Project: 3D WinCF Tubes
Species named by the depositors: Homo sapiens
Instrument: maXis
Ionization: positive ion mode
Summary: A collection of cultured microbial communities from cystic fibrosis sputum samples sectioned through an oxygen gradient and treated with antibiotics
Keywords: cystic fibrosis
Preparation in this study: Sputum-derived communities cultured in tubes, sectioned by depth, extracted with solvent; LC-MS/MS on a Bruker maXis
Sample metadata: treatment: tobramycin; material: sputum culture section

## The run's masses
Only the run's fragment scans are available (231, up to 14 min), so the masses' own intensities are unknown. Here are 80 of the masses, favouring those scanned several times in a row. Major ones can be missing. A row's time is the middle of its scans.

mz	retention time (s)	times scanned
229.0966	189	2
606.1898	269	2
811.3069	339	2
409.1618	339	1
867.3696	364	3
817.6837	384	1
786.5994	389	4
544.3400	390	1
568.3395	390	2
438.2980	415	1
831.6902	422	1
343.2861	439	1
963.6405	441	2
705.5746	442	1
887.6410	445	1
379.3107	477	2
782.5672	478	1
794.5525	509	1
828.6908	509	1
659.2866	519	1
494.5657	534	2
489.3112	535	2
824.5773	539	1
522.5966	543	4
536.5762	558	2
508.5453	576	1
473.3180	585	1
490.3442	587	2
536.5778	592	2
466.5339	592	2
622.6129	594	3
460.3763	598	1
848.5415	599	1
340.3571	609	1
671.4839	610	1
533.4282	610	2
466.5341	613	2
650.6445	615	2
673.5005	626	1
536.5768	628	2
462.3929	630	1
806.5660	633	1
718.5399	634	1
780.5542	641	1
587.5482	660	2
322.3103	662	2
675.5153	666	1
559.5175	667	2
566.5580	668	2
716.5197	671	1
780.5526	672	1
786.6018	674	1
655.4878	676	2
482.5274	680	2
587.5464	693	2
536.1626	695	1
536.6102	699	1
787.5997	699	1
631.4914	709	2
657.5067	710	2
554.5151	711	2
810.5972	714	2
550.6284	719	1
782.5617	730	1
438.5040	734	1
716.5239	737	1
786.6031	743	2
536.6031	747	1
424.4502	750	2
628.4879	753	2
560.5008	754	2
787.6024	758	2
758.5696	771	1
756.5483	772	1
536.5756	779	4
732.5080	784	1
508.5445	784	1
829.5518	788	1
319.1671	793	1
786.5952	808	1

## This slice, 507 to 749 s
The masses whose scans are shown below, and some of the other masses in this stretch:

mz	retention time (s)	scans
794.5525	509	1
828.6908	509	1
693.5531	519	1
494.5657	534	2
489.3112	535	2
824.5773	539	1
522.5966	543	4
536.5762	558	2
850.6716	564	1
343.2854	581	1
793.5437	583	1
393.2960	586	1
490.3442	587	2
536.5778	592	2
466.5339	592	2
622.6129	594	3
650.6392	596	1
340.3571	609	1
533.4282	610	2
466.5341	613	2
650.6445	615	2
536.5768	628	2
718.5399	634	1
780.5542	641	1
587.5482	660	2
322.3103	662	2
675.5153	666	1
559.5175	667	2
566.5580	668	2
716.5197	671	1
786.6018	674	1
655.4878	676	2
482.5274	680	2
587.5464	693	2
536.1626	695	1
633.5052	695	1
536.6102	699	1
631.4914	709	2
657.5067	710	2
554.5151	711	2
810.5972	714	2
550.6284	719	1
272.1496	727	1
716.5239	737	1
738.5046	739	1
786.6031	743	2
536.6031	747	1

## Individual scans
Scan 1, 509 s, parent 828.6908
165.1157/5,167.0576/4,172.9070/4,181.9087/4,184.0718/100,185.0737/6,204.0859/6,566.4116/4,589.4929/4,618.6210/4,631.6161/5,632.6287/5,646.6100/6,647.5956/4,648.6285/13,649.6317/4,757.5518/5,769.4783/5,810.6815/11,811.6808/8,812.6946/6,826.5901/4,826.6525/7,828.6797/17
Mass differences fit H2O to 810.6815, C6H12O6 to 648.6285.

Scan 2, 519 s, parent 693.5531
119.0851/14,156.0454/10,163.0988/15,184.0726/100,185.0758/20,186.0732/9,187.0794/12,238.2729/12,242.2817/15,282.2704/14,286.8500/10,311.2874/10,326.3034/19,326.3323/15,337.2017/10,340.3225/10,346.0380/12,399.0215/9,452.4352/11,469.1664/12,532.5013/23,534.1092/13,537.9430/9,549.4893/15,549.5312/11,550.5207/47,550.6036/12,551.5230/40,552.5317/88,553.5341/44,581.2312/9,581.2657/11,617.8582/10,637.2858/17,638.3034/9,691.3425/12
Composition C37H78N2O7P+; not identified further. Confidence 0.95. Likely class: Organic phosphoric acids and derivatives. A better scan would help confirm this.
Assigned peaks:
  552.5317 = C35H70NO3+
  550.5207 = C35H68NO3+
  549.5312 = C35H69N2O2+
  340.3225 = C21H42NO2+
  326.3034 = C20H40NO2+
  242.2817 = C16H36N+
  119.0851 = C9H11+

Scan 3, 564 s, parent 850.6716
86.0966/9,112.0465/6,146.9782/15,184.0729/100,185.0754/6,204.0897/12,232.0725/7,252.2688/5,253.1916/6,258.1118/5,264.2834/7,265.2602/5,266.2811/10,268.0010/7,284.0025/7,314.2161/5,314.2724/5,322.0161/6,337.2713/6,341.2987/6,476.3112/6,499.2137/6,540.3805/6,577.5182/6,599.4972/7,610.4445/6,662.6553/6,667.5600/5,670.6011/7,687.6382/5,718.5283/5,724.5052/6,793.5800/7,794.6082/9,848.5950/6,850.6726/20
A weak lead: PC O-42:5, C50H92NO7P, [M+H]+. Confidence 0.62.
Assigned peaks:
  850.6726 = C50H93NO7P+ (precursor)
  794.6082 = C46H85NO7P+ (C4H8 lost)
  662.6553 = C47H84N+
  577.5182 = C37H69O4+
  540.3805 = C30H55NO5P+
  476.3112 = C24H47NO6P+
  337.2713 = C21H37O3+
  266.2811 = C18H36N+
  258.1118 = C15H16NO3+
  253.1916 = C12H30O3P+
  252.2688 = C17H34N+
  232.0725 = C9H15NO4P+
  86.0966 = C5H12N+

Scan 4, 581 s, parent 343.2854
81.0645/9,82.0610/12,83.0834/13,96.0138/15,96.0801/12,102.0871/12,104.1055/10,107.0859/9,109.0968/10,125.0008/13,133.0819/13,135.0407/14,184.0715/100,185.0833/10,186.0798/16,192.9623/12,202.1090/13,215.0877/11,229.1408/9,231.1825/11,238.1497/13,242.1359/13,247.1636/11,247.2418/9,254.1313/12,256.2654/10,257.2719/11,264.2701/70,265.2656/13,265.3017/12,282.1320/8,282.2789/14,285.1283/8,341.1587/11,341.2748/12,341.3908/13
Small ions: 107.0859 C8H11+, 104.1055 C5H14NO+.

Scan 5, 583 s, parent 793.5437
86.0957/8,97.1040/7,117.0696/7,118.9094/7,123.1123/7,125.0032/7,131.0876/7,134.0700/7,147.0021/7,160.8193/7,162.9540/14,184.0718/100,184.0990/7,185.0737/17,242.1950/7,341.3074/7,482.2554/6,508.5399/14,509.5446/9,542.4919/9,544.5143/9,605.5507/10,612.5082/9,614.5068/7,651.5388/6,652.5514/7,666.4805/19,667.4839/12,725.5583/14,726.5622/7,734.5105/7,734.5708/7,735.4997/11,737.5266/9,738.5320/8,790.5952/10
Ion formula probably C44H78N2O8P+. A better scan would help confirm this. Confidence 0.69.
Assigned peaks:
  737.5266 = C41H74N2O7P+ (C3H4O lost)
  734.5105 = C42H73NO7P+ (C2H5NO lost)
  666.4805 = C38H69NO6P+
  542.4919 = C36H64NO2+
  508.5399 = C34H70NO+
  162.9540 = C2N2O5P+
  147.0021 = C3H3N2O5+
  117.0696 = C9H9+
  86.0957 = C5H12N+

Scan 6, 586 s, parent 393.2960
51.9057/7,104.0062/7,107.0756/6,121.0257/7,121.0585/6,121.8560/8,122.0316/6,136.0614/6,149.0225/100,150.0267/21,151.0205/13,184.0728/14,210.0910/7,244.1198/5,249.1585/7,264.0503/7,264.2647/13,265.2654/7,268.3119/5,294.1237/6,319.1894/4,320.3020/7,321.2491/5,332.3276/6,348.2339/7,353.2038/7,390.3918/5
Ion formula probably C22H42NaO4+. A better scan would help confirm this.

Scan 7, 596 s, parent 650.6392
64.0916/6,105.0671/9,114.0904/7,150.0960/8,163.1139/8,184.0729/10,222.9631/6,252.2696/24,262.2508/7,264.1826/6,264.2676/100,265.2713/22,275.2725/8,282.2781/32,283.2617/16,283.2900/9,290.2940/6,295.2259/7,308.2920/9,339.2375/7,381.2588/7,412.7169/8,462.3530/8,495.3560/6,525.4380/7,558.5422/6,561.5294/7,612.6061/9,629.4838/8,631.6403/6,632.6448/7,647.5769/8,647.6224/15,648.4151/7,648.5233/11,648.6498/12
Composition C42H84NO3+; not identified further. A better scan would help confirm this. Confidence 0.91.
Assigned peaks:
  308.2920 = C20H38NO+
  295.2259 = C18H31O3+
  283.2617 = C18H35O2+
  282.2781 = C18H36NO+
  275.2725 = C20H35+
  264.2676 = C18H34N+
  262.2508 = C18H32N+
  252.2696 = C17H34N+
  114.0904 = C6H12NO+

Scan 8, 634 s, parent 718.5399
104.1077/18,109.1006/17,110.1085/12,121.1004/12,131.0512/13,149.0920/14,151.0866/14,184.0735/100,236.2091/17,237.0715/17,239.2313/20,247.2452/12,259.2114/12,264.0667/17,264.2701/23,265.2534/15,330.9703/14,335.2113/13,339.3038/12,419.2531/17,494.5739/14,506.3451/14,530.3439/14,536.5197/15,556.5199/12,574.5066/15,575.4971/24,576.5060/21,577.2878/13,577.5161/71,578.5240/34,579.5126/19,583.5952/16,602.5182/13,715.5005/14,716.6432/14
Ion formula probably C39H77NO8P+. Confidence 0.81. Likely class: Glycerophospholipids.
Assigned peaks:
  578.5240 = C33H73NO4P+
  577.5161 = C37H69O4+
  576.5060 = C33H71NO4P+
  536.5197 = C38H66N+
  419.2531 = C21H40O6P+
  339.3038 = C25H39+
  265.2534 = C18H33O+
  121.1004 = C9H13+
  109.1006 = C8H13+
  104.1077 = C5H14NO+

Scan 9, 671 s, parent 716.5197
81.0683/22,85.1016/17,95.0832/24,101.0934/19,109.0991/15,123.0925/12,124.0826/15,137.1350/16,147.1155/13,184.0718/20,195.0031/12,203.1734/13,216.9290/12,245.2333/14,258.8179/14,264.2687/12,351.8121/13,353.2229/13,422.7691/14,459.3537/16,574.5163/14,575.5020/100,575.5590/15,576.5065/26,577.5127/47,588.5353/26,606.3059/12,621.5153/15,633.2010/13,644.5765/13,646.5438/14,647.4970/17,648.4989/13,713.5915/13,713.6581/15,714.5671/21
Ion formula probably C39H75NO8P+. Confidence 0.74. Likely class: Glycerophospholipids.
Assigned peaks:
  648.4989 = C35H71NO7P+ (C4H4O lost)
  647.4970 = C36H72O7P+ (C3H3NO lost)
  588.5353 = C38H70NO3+
  575.5020 = C37H67O4+
  574.5163 = C37H68NO3+
  264.2687 = C18H34N+
  195.0031 = C5H8O6P+
  147.1155 = C11H15+
  85.1016 = C6H13+
  81.0683 = C6H9+

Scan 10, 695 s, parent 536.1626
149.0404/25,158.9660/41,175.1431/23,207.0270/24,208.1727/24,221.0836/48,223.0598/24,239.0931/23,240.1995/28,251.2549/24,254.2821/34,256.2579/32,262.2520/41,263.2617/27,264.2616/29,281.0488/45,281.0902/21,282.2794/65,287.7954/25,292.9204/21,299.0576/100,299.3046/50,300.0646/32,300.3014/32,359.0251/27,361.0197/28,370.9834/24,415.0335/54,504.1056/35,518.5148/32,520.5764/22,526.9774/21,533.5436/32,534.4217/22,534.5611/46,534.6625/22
Likely siloxane background ion. A better scan would help confirm this. Confidence 0.86.

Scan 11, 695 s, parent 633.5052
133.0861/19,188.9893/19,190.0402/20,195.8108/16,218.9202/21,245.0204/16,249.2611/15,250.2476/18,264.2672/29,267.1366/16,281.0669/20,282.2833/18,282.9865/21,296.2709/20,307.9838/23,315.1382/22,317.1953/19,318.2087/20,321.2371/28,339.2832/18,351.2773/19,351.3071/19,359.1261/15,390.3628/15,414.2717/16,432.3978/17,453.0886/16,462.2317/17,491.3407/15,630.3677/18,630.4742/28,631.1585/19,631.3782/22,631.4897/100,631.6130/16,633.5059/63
Ion formula probably C34H69N2O8+. A better scan would help confirm this.

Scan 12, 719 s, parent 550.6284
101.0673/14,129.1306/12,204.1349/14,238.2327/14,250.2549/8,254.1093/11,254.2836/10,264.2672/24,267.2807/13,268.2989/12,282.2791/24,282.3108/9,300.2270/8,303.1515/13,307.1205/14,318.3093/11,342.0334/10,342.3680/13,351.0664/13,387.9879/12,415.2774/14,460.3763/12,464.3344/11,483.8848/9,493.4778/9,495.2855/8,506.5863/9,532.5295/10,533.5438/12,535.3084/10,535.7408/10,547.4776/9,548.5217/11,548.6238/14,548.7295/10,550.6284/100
Ion formula probably C38H80N+. Much of the strong signal is not assigned to this ion.

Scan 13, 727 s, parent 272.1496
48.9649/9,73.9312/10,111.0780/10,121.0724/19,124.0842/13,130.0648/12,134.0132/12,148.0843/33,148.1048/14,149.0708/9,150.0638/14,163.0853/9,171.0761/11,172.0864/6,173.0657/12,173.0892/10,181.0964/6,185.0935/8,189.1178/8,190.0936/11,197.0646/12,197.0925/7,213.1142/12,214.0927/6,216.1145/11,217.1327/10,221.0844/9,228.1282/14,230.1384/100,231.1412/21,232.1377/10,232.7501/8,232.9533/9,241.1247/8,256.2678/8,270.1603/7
Mass differences fit C2H2O to 230.1384.

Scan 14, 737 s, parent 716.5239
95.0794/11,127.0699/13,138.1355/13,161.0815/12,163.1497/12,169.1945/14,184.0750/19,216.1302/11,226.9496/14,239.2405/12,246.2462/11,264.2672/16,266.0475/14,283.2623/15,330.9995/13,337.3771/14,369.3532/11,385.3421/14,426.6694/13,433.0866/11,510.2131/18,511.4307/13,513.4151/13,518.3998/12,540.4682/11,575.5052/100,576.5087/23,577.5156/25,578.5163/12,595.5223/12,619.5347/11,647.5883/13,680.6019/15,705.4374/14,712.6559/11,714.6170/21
Ion formula probably C39H75NO8P+.

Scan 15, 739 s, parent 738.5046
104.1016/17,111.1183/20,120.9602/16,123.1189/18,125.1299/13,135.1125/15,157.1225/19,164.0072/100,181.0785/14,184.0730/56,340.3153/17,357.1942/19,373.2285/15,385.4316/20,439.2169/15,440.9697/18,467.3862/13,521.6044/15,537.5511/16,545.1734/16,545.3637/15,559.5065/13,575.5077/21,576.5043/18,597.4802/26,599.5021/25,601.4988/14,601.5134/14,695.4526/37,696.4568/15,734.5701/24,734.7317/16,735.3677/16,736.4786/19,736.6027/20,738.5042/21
Ion formula probably C39H74NNaO8P+. Confidence 0.57. Likely class: Glycerophospholipids.
Assigned peaks:
  738.5042 = C39H74NNaO8P+ (precursor)
  601.5134 = C37H70NaO4+
  597.4802 = C37H66NaO4+
  164.0072 = C2H8NNaO4P+
  157.1225 = C9H17O2+

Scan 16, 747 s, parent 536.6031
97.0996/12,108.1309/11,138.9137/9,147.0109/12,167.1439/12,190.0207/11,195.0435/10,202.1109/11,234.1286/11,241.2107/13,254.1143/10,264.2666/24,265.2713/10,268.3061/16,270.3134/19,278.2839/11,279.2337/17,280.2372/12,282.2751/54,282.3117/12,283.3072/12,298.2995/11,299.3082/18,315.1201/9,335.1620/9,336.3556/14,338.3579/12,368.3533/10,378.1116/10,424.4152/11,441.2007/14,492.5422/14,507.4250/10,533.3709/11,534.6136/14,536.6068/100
Small ions: 167.1439 C11H19O+, 97.0996 C7H13+.

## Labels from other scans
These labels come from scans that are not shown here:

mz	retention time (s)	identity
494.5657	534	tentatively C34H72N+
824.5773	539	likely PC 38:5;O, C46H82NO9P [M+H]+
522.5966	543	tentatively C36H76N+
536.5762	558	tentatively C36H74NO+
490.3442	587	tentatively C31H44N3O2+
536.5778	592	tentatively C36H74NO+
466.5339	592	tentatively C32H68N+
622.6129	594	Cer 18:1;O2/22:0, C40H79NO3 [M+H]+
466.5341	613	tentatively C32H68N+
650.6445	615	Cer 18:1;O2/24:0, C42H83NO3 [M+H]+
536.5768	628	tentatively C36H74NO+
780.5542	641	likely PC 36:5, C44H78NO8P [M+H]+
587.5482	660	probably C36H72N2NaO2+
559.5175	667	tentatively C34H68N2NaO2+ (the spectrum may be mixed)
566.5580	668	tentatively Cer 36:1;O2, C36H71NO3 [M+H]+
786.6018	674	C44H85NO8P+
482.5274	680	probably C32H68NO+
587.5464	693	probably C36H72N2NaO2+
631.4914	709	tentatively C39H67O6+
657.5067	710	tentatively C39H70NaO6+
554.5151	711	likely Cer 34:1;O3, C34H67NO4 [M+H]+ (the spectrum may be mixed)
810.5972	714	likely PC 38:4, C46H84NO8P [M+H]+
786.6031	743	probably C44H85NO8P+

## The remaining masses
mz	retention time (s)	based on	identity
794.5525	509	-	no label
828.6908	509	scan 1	no label
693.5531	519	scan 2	probably C37H78N2O7P+
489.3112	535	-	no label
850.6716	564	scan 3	tentatively PC O-42:5, C50H92NO7P [M+H]+
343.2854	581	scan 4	no label
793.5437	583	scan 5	tentatively C44H78N2O8P+
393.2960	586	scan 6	tentatively C22H42NaO4+
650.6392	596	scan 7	probably C42H84NO3+
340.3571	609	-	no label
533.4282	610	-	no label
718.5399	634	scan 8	tentatively C39H77NO8P+
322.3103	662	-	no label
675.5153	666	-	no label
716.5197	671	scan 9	tentatively C39H75NO8P+
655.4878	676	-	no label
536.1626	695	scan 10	probably a siloxane background ion
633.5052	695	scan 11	tentatively C34H69N2O8+
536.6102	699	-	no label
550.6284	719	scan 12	tentatively C38H80N+ (the spectrum may be mixed)
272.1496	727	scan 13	no label
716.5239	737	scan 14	tentatively C39H75NO8P+
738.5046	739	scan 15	tentatively C39H74NNaO8P+
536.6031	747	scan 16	no label